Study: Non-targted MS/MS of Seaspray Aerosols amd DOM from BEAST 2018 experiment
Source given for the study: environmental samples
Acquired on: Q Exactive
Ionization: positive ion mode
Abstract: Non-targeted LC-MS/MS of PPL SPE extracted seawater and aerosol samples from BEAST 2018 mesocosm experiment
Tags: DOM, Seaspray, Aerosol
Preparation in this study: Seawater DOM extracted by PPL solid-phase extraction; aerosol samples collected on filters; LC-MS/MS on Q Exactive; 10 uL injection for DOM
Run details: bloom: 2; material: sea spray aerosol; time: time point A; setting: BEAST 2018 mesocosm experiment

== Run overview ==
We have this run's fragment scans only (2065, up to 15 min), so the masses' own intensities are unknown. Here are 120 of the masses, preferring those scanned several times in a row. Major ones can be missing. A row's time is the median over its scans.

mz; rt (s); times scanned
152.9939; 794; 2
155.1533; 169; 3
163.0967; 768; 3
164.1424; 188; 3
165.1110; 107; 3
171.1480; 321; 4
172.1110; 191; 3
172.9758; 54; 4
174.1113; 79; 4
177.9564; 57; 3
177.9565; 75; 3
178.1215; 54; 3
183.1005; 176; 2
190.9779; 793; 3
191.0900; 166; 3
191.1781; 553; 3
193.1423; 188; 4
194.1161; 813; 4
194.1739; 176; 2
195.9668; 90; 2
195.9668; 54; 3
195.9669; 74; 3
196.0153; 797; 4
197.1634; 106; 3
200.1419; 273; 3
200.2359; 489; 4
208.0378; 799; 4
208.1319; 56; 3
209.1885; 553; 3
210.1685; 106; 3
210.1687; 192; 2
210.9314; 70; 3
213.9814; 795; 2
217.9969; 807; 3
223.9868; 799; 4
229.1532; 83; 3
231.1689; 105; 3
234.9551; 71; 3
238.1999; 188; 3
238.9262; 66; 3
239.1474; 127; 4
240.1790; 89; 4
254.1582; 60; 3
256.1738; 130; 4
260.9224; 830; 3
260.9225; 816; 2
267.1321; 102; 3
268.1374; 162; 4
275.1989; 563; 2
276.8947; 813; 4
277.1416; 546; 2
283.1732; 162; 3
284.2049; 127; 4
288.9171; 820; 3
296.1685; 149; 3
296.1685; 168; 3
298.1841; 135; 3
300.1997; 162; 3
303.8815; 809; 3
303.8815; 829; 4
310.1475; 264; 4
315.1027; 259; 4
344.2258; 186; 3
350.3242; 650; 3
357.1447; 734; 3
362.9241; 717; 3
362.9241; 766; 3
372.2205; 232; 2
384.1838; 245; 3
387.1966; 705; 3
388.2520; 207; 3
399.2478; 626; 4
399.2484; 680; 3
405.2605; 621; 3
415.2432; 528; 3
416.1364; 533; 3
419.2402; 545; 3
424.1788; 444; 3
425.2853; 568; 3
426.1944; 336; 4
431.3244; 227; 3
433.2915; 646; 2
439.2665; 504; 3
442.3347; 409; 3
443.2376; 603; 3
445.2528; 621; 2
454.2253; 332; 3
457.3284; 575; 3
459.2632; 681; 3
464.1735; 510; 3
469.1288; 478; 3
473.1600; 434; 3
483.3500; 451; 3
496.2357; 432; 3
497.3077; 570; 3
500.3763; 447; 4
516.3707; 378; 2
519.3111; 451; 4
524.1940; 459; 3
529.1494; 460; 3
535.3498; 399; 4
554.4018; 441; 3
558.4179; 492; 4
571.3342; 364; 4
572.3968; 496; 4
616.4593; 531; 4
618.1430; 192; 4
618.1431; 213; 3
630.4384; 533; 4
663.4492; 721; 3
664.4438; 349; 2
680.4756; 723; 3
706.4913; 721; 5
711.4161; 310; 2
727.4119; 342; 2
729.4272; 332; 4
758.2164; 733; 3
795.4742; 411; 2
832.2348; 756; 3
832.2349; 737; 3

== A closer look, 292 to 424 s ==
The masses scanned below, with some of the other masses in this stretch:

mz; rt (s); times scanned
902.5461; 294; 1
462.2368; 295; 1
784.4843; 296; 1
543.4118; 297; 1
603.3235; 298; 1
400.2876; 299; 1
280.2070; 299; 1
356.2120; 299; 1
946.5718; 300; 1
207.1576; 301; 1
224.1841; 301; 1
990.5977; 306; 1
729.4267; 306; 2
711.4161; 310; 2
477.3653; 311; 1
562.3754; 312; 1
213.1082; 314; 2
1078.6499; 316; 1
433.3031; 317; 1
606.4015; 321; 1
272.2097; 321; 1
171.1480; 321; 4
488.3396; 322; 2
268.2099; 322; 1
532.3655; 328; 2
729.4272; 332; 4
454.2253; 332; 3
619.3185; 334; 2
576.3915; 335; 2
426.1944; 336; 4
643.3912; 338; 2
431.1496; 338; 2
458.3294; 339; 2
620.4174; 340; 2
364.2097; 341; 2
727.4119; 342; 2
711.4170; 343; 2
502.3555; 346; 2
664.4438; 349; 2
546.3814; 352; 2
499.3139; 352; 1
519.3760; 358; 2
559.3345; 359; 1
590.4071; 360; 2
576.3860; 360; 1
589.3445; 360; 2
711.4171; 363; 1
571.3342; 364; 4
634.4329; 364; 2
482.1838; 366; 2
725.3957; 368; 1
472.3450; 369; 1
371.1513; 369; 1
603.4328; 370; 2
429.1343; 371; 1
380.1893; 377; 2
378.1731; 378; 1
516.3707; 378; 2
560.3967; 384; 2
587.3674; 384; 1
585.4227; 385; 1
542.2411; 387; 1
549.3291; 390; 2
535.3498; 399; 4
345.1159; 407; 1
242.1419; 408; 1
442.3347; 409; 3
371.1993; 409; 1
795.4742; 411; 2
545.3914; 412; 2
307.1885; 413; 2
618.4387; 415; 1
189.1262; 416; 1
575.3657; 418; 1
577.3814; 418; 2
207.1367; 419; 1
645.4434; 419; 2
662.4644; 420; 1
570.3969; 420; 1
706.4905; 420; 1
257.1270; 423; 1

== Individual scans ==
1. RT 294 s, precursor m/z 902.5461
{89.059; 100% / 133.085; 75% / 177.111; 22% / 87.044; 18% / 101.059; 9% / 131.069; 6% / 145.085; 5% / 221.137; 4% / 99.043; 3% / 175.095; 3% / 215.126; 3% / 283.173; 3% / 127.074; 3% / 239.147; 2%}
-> Best ion formula, uncertain: C39H84NO21+. Confidence 0.61.
Peaks:
87.044 C4H7O2+
89.059 C4H9O2+
101.059 C5H9O2+
131.069 C6H11O3+
133.085 C6H13O3+
145.085 C7H13O3+
177.111 C8H17O4+

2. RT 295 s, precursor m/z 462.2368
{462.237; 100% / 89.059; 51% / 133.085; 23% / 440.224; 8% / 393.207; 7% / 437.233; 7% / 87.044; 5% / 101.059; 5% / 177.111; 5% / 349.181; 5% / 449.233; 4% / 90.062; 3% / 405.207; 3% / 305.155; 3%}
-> Fragments with one fitting formula: 133.085 C6H13O3+, 101.059 C5H9O2+, 89.059 C4H9O2+, 87.044 C4H7O2+. No formula scored well. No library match.

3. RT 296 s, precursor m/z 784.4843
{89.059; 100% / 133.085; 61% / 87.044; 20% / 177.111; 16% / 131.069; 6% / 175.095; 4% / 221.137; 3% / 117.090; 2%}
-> [M+NH4]+ of C34H70O18, probably HO-PEG17-OH, OCCOCCOCCOCCOCCOCCOCCOCCOCCOCCOCCOCCOCCOCCOCCOCCOCCO. Confidence 0.87. Likely class: Organooxygen compounds.
Peaks:
87.044 C4H7O2+
89.059 C4H9O2+ (piece *CCOCCO)
131.069 C6H11O3+
133.085 C6H13O3+ (piece *CCOCCOCCO)
177.111 C8H17O4+ (piece *CCOCCOCCOCCO)
Candidates for C34H70O18 [M+NH4]+, with the chance of each:
HO-PEG17-OH, OCCOCCOCCOCCOCCOCCOCCOCCOCCOCCOCCOCCOCCOCCOCCOCCOCCO (0.87)
something else (0.13)

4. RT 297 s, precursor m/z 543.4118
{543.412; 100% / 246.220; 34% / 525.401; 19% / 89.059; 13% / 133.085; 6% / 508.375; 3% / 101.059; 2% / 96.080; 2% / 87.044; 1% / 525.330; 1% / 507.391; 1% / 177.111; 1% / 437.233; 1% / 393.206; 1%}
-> Ion formula C33H55N2O4+; adduct and structure open. Confidence 0.99.
Peaks:
87.044 C4H7O2+
96.080 C6H10N+
101.059 C5H9O2+
246.220 C17H28N+
508.375 C33H50NO3+ loss of H2O + NH3
525.401 C33H53N2O3+ loss of H2O
543.412 precursor

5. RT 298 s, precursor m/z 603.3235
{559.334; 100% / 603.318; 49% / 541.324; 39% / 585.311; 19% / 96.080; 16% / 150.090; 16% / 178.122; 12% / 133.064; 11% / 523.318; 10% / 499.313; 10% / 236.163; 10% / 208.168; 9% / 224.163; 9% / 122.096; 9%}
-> Best ion formula, uncertain: C32H47N2O9+. Confidence 0.59.
Peaks:
96.080 C6H10N+
122.096 C8H12N+
133.064 C9H9O+
150.090 C9H12NO+
178.122 C11H16NO+
208.168 C13H22NO+
224.163 C13H22NO2+
236.163 C14H22NO2+
499.313 C29H43N2O5+
541.324 C31H45N2O6+ loss of CH2O3
559.334 C31H47N2O7+ loss of CO2
603.318 precursor

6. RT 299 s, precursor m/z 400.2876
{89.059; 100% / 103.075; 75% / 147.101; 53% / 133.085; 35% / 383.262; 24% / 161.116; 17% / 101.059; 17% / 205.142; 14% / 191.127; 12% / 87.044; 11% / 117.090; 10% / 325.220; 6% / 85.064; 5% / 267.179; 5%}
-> C18H42NO8+; most likely C18H38O8 as [M+NH4]+. No structure assigned. Confidence 0.85.
Peaks:
85.064 C5H9O+
87.044 C4H7O2+
89.059 C4H9O2+
101.059 C5H9O2+
103.075 C5H11O2+
117.090 C6H13O2+
133.085 C6H13O3+
147.101 C7H15O3+
161.116 C8H17O3+
191.127 C9H19O4+
205.142 C10H21O4+
267.179 C12H27O6+
325.220 C15H33O7+ loss of C3H9NO
383.262 C18H39O8+ loss of NH3

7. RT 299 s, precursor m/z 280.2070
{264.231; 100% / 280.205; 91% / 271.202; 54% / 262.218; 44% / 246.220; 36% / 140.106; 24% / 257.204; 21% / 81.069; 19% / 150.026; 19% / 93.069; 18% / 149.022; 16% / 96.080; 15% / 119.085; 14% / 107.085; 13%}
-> Mass differences fit H2S to 246.220. Fragments with one fitting formula: 119.085 C9H11+, 107.085 C8H11+, 96.080 C6H10N+, 93.069 C7H9+, 81.069 C6H9+. No formula scored well. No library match.

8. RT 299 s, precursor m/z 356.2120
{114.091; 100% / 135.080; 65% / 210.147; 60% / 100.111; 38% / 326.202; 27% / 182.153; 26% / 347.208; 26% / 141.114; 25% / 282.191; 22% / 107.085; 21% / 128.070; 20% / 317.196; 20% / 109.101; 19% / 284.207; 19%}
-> Mass differences fit CH2O to 326.202. Fragments with one fitting formula: 135.080 C9H11O+, 128.070 C6H10NO2+, 114.091 C6H12NO+, 109.101 C8H13+, 107.085 C8H11+, 100.111 C6H14N+. No formula scored well. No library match.

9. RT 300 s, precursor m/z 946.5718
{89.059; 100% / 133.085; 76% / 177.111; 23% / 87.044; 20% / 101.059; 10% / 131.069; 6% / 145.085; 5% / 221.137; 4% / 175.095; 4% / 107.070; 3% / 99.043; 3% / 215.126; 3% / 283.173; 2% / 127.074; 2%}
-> C41H88NO22+; most likely C41H84O22 as [M+NH4]+. No structure assigned. Confidence 0.74.
Peaks:
87.044 C4H7O2+
89.059 C4H9O2+
101.059 C5H9O2+
131.069 C6H11O3+
133.085 C6H13O3+
145.085 C7H13O3+
177.111 C8H17O4+

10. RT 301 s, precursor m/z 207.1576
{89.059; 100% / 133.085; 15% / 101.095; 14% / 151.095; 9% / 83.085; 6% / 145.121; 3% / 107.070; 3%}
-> Ion formula C10H23O4+; adduct and structure open. Confidence 1.00. Likely class: Organooxygen compounds.
Peaks:
83.085 C6H11+
89.059 C4H9O2+
101.095 C6H13O+
133.085 C6H13O3+ loss of C4H10O
151.095 C6H15O4+ loss of C4H8

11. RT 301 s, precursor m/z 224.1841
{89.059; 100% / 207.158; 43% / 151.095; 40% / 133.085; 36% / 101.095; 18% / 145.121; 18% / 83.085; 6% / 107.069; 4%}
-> [M+NH4]+ of C10H22O4: Triethylene glycol monobutyl ether, CCCCOCCOCCOCCO. Confidence 0.96.
Peaks:
83.085 C6H11+
89.059 C4H9O2+ (piece *CCOCCO)
101.095 C6H13O+ (piece *CCOCCCC)
145.121 C8H17O2+ (piece *CCOCCOCCCC)
151.095 C6H15O4+ (piece *OCCOCCOCCO)
207.158 C10H23O4+ loss of NH3
Candidates for C10H22O4 [M+NH4]+, with the chance of each:
Triethylene glycol monobutyl ether, CCCCOCCOCCOCCO (0.96)
something else (0.04)

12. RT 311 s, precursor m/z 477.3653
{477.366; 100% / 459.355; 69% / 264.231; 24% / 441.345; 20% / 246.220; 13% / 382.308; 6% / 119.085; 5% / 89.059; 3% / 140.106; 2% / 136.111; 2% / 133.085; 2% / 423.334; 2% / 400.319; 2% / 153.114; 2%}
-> C28H49N2O4+; most likely C28H48N2O4 as [M+H]+. No structure assigned. Confidence 0.76.
Peaks:
119.085 C9H11+
246.220 C17H28N+
264.231 C17H30NO+
382.308 C26H40NO+
441.345 C28H45N2O2+ loss of 2 H2O
459.355 C28H47N2O3+ loss of H2O
477.366 precursor

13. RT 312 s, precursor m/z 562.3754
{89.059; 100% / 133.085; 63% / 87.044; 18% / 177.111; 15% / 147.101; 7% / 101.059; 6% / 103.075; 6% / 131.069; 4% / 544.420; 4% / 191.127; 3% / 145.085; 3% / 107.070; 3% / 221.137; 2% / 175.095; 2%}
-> C25H56NO12+; most likely C25H52O12 as [M+NH4]+. No structure assigned. Confidence 0.98.
Peaks:
87.044 C4H7O2+
89.059 C4H9O2+
101.059 C5H9O2+
103.075 C5H11O2+
131.069 C6H11O3+
133.085 C6H13O3+
147.101 C7H15O3+
177.111 C8H17O4+
Candidates for C25H52O12 [M+NH4]+, with the chance of each:
CC(C)OCCOCCOCCOCCOCCOCCOCCOCCOCCOCCOCCO (0.06)
CCOCCOCCOCCOCCOCCOCCOCCOCCOCCOCCOCCOC (0.05)
CC(COCCOCCOCCOCCOCCO)OCC(C)OCC(C)OCCOCCOCCO (in silico) (0.04)
something else (0.85)

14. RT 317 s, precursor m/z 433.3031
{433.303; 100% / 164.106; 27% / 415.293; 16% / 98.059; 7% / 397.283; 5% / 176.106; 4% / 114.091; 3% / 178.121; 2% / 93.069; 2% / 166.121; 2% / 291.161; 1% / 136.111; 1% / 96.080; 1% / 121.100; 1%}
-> Ion formula C25H41N2O4+; adduct and structure open. Confidence 1.00.
Peaks:
93.069 C7H9+
96.080 C6H10N+
98.059 C5H8NO+
114.091 C6H12NO+
121.100 C9H13+
136.111 C9H14N+
164.106 C10H14NO+
166.121 C10H16NO+
176.106 C11H14NO+
178.121 C11H16NO+
397.283 C25H37N2O2+ loss of 2 H2O
415.293 C25H39N2O3+ loss of H2O
433.303 precursor

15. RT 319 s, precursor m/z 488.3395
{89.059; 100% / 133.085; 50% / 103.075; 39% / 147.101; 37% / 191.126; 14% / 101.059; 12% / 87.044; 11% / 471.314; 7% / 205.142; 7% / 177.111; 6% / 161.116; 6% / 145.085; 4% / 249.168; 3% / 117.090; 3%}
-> C22H50NO10+; most likely C22H46O10 as [M+NH4]+. No structure assigned. Confidence 0.96.
Peaks:
87.044 C4H7O2+
89.059 C4H9O2+
101.059 C5H9O2+
103.075 C5H11O2+
133.085 C6H13O3+
147.101 C7H15O3+
161.116 C8H17O3+
177.111 C8H17O4+
191.126 C9H19O4+
205.142 C10H21O4+
471.314 C22H47O10+ loss of NH3
Candidates for C22H46O10 [M+NH4]+, with the chance of each:
CCCOCCOCCOCCOCCOCCOCCOCCOCCOCCOC (0.28)
COCCOCCOCCOCCOCCOCCOCCOCCOCCOC(C)C (0.11)
something else (0.61)

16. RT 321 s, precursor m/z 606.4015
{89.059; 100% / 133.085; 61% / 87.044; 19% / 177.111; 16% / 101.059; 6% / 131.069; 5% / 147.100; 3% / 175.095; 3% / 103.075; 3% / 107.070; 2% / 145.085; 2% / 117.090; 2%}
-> C27H60NO13+; most likely C27H56O13 as [M+NH4]+. No structure assigned. Confidence 0.99.
Peaks:
87.044 C4H7O2+
89.059 C4H9O2+
101.059 C5H9O2+
131.069 C6H11O3+
133.085 C6H13O3+
177.111 C8H17O4+

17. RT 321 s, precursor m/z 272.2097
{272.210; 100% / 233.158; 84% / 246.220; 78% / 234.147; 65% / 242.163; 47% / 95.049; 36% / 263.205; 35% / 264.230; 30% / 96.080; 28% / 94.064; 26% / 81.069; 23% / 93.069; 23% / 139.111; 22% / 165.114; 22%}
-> Fragments with one fitting formula: 96.080 C6H10N+, 94.064 C6H8N+, 93.069 C7H9+, 81.069 C6H9+. No formula scored well. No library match.

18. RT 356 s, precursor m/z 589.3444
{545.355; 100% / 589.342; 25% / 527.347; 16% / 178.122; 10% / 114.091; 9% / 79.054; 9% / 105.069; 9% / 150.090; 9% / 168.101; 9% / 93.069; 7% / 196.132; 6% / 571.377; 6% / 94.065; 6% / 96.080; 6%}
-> Best ion formula, uncertain: C32H49N2O8+. Confidence 0.79.
Peaks:
79.054 C6H7+
93.069 C7H9+
94.065 C6H8N+
96.080 C6H10N+
105.069 C8H9+
114.091 C6H12NO+
150.090 C9H12NO+
168.101 C9H14NO2+
178.122 C11H16NO+
196.132 C11H18NO2+
545.355 C31H49N2O6+ loss of CO2
589.342 precursor

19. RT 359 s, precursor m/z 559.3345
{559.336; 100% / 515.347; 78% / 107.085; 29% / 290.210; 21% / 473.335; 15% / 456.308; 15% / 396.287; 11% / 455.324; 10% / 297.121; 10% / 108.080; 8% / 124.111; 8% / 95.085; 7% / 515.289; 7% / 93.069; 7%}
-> Mass differences fit C3H2O3 to 473.335. Fragments with one fitting formula: 124.111 C8H14N+, 108.080 C7H10N+, 107.085 C8H11+, 95.085 C7H11+, 93.069 C7H9+. No formula scored well. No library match.

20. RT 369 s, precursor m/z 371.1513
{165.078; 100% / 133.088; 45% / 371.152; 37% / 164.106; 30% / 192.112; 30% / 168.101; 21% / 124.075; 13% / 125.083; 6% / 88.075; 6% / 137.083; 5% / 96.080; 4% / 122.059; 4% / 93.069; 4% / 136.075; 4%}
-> Best ion formula, uncertain: C19H23N4O2S+. Confidence 0.81.
Peaks:
88.075 C4H10NO+
96.080 C6H10N+
122.059 C7H8NO+
124.075 C7H10NO+
164.106 C10H14NO+
165.078 C9H11NO2+•
168.101 C9H14NO2+
192.112 C10H14N3O+
371.152 precursor

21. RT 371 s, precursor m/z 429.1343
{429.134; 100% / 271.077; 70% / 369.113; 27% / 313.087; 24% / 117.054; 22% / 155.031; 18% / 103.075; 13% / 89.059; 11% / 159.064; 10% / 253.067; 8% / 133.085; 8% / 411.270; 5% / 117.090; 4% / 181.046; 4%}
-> C17H26NaO11+; most likely C17H26O11 as [M+Na]+. No structure assigned. Another ion of the same compound would help confirm this. Confidence 0.76.
Peaks:
89.059 C4H9O2+
103.075 C5H11O2+
117.054 C5H9O3+
117.090 C6H13O2+
133.085 C6H13O3+
155.031 C5H8NaO4+
159.064 C7H11O4+
181.046 C7H10NaO4+
253.067 C10H14NaO6+
271.077 C10H16NaO7+
313.087 C12H18NaO8+
369.113 C15H22NaO9+ loss of C2H4O2
429.134 precursor

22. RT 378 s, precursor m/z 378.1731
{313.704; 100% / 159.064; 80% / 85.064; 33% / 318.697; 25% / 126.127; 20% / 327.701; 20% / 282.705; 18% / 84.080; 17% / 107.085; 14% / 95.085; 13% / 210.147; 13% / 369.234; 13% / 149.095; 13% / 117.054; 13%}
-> Fragments with one fitting formula: 159.064 C7H11O4+, 149.095 C10H13O+, 126.127 C8H16N+, 117.054 C5H9O3+, 107.085 C8H11+, 95.085 C7H11+, 85.064 C5H9O+, 84.080 C5H10N+. No formula scored well. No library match.

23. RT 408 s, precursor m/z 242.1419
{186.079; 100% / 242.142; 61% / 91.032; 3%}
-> [M+H]+ of C10H19N5S, probably Terbutryn, CCNc1nc(NC(C)(C)C)nc(SC)n1. Confidence 0.82. Likely class: Triazines.
Peaks:
186.079 C6H12N5S+ (piece *Nc1nc(NCC)nc(SC)n1)
242.142 precursor
Candidates for C10H19N5S [M+H]+, with the chance of each:
Terbutryn, CCNc1nc(NC(C)(C)C)nc(SC)n1 (0.82)
something else (0.18)

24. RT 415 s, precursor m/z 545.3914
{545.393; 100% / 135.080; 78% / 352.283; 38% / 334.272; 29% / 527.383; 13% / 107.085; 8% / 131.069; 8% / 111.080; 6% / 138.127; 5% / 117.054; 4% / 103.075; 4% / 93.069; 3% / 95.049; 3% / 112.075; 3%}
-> Ion formula C32H53N2O5+; adduct and structure open. Confidence 0.94.
Peaks:
93.069 C7H9+
95.049 C6H7O+
103.075 C5H11O2+
107.085 C8H11+
111.080 C7H11O+
117.054 C5H9O3+
131.069 C6H11O3+
135.080 C9H11O+
138.127 C9H16N+
334.272 C21H36NO2+
352.283 C21H38NO3+
545.393 precursor

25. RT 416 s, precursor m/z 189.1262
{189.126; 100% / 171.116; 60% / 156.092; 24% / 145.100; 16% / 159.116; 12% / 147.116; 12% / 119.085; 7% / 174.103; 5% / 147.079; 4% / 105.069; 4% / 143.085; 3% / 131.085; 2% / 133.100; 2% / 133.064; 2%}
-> Ion formula C13H17O+; adduct and structure open. Confidence 1.00.
Peaks:
105.069 C8H9+ loss of C5H8O
119.085 C9H11+ loss of C4H6O
143.085 C11H11+ loss of C2H6O
145.100 C11H13+ loss of C2H4O
147.079 C10H11O+ loss of C3H6
147.116 C11H15+ loss of C2H2O
156.092 C12H12+•
159.116 C12H15+ loss of CH2O
171.116 C13H15+ loss of H2O
189.126 precursor

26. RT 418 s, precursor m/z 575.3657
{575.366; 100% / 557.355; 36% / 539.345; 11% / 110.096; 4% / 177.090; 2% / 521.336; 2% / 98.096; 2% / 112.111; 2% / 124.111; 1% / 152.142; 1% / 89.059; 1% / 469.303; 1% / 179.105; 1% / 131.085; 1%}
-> C32H51N2O7+; most likely C32H50N2O7 as [M+H]+. No structure assigned. Confidence 0.71.
Peaks:
98.096 C6H12N+
110.096 C7H12N+
112.111 C7H14N+
177.090 C11H13O2+
521.336 C32H45N2O4+ loss of 3 H2O
539.345 C32H47N2O5+ loss of 2 H2O
557.355 C32H49N2O6+ loss of H2O
575.366 precursor

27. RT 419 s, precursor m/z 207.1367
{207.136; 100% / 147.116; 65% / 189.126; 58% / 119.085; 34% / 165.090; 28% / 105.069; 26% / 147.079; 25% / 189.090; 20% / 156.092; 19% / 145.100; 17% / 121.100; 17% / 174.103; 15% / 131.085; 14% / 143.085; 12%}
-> Ion formula C13H19O2+; adduct and structure open. Confidence 1.00.
Peaks:
105.069 C8H9+
119.085 C9H11+ loss of C4H8O2
121.100 C9H13+ loss of C4H6O2
131.085 C10H11+ loss of C3H8O2
143.085 C11H11+
145.100 C11H13+ loss of C2H6O2
147.079 C10H11O+ loss of C3H8O
147.116 C11H15+ loss of C2H4O2
156.092 C12H12+•
165.090 C10H13O2+ loss of C3H6
174.103 C12H14O+•
189.126 C13H17O+ loss of H2O
207.136 precursor

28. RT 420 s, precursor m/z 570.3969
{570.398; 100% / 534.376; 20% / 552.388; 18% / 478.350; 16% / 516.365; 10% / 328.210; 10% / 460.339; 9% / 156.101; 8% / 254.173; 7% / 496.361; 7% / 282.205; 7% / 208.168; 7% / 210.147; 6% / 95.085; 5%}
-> C31H56NO8+; most likely C31H55NO8 as [M+H]+. No structure assigned. Confidence 0.77.
Peaks:
95.085 C7H11+
156.101 C8H14NO2+
208.168 C13H22NO+
210.147 C12H20NO2+
254.173 C14H24NO3+
282.205 C16H28NO3+
328.210 C17H30NO5+
460.339 C28H46NO4+
478.350 C28H48NO5+ loss of C3H8O3
496.361 C28H50NO6+ loss of C3H6O2
516.365 C31H50NO5+ loss of 3 H2O
534.376 C31H52NO6+ loss of 2 H2O
570.398 precursor

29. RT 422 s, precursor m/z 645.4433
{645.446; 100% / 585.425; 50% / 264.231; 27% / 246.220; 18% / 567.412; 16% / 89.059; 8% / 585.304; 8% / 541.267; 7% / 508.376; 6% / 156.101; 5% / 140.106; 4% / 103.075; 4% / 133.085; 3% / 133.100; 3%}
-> Ion formula C37H61N2O7+; adduct and structure open. Confidence 0.96.
Peaks:
103.075 C5H11O2+
133.100 C10H13+
140.106 C8H14NO+
156.101 C8H14NO2+
246.220 C17H28N+
264.231 C17H30NO+
508.376 C33H50NO3+
567.412 C35H55N2O4+ loss of C2H6O3
645.446 precursor

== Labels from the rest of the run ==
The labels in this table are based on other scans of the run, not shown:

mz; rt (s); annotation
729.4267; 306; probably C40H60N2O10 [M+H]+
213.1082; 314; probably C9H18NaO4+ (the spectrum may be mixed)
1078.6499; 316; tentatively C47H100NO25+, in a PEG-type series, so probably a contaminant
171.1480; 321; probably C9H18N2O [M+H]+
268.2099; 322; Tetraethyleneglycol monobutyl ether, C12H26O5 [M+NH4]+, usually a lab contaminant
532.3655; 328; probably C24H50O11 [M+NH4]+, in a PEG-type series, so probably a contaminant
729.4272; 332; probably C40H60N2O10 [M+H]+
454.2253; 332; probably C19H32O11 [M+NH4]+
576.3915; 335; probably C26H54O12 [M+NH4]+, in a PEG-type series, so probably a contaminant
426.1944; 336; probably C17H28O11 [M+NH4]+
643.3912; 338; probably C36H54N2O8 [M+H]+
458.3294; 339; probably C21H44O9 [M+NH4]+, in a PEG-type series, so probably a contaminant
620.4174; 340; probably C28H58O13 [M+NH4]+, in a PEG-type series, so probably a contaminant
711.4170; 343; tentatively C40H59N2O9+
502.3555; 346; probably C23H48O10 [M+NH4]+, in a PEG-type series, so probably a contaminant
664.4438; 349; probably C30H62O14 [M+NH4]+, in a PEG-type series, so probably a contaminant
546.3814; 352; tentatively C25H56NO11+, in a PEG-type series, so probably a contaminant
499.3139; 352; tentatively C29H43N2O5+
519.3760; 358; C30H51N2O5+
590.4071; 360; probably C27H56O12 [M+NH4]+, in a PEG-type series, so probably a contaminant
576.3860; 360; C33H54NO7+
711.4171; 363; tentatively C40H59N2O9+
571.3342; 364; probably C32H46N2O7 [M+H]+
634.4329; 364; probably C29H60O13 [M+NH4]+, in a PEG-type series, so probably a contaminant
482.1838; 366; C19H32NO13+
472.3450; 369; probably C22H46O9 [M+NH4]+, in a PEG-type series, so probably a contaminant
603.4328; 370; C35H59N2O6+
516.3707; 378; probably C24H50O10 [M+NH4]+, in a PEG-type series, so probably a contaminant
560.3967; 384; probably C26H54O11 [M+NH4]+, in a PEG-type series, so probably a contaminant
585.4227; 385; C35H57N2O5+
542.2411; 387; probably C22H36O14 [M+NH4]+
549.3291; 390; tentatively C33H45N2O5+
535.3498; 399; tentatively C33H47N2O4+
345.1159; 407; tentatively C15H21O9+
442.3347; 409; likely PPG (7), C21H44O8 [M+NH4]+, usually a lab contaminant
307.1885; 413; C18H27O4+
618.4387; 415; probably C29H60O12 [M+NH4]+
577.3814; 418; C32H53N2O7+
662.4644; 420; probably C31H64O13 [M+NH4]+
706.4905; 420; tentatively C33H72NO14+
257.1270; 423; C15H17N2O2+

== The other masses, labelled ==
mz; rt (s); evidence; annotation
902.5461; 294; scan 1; tentatively C39H84NO21+, in a PEG-type series, so probably a contaminant
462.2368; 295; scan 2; unknown
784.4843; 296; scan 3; likely HO-PEG17-OH, C34H70O18 [M+NH4]+, usually a lab contaminant
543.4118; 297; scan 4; C33H55N2O4+
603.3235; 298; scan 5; tentatively C32H47N2O9+
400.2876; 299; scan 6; probably C18H38O8 [M+NH4]+
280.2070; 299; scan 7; unknown
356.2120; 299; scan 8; unknown
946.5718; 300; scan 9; probably C41H84O22 [M+NH4]+, in a PEG-type series, so probably a contaminant
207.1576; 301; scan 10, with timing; probably [M+H]+ of the molecule that gives 224.1841 (Triethylene glycol monobutyl ether), usually a lab contaminant
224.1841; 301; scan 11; Triethylene glycol monobutyl ether, C10H22O4 [M+NH4]+, usually a lab contaminant
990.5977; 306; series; probably a PEG-type polymer or detergent, one of a series with steps of C2H4O
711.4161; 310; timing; probably [M+H-H2O]+ of the molecule that gives 729.4267 (C40H60N2O10)
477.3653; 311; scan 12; probably C28H48N2O4 [M+H]+
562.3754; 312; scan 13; probably C25H52O12 [M+NH4]+
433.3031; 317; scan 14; C25H41N2O4+
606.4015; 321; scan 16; probably C27H56O13 [M+NH4]+
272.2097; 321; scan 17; unknown
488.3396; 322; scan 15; probably C22H46O10 [M+NH4]+, in a PEG-type series, so probably a contaminant
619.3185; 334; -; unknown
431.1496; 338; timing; probably [M+Na]+ of the molecule that gives 426.1944 (C17H28O11)
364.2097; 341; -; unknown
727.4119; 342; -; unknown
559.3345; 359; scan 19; unknown
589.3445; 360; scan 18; tentatively C32H49N2O8+
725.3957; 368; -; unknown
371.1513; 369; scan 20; tentatively C19H23N4O2S+
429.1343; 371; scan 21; probably C17H26O11 [M+Na]+
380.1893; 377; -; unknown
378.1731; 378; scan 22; unknown
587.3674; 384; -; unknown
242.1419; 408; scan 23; likely Terbutryn, C10H19N5S [M+H]+
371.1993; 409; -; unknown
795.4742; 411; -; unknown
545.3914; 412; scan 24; C32H53N2O5+
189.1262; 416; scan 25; C13H17O+
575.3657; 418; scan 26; probably C32H50N2O7 [M+H]+
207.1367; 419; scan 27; C13H19O2+
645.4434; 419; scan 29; C37H61N2O7+
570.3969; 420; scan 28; probably C31H55NO8 [M+H]+

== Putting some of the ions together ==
- At 301 s, 2 masses probably come from one molecule, Triethylene glycol monobutyl ether (C10H22O4), usually a lab contaminant: 224.1841 [M+NH4]+ and 207.1576 [M+H]+.
- At 306 s, 2 masses probably come from one molecule, C40H60N2O10: 729.4267 [M+H]+ and 711.4161 [M+H-H2O]+.
- At 336 s, 2 masses probably come from one molecule, C17H28O11: 426.1944 [M+NH4]+ and 431.1496 [M+Na]+.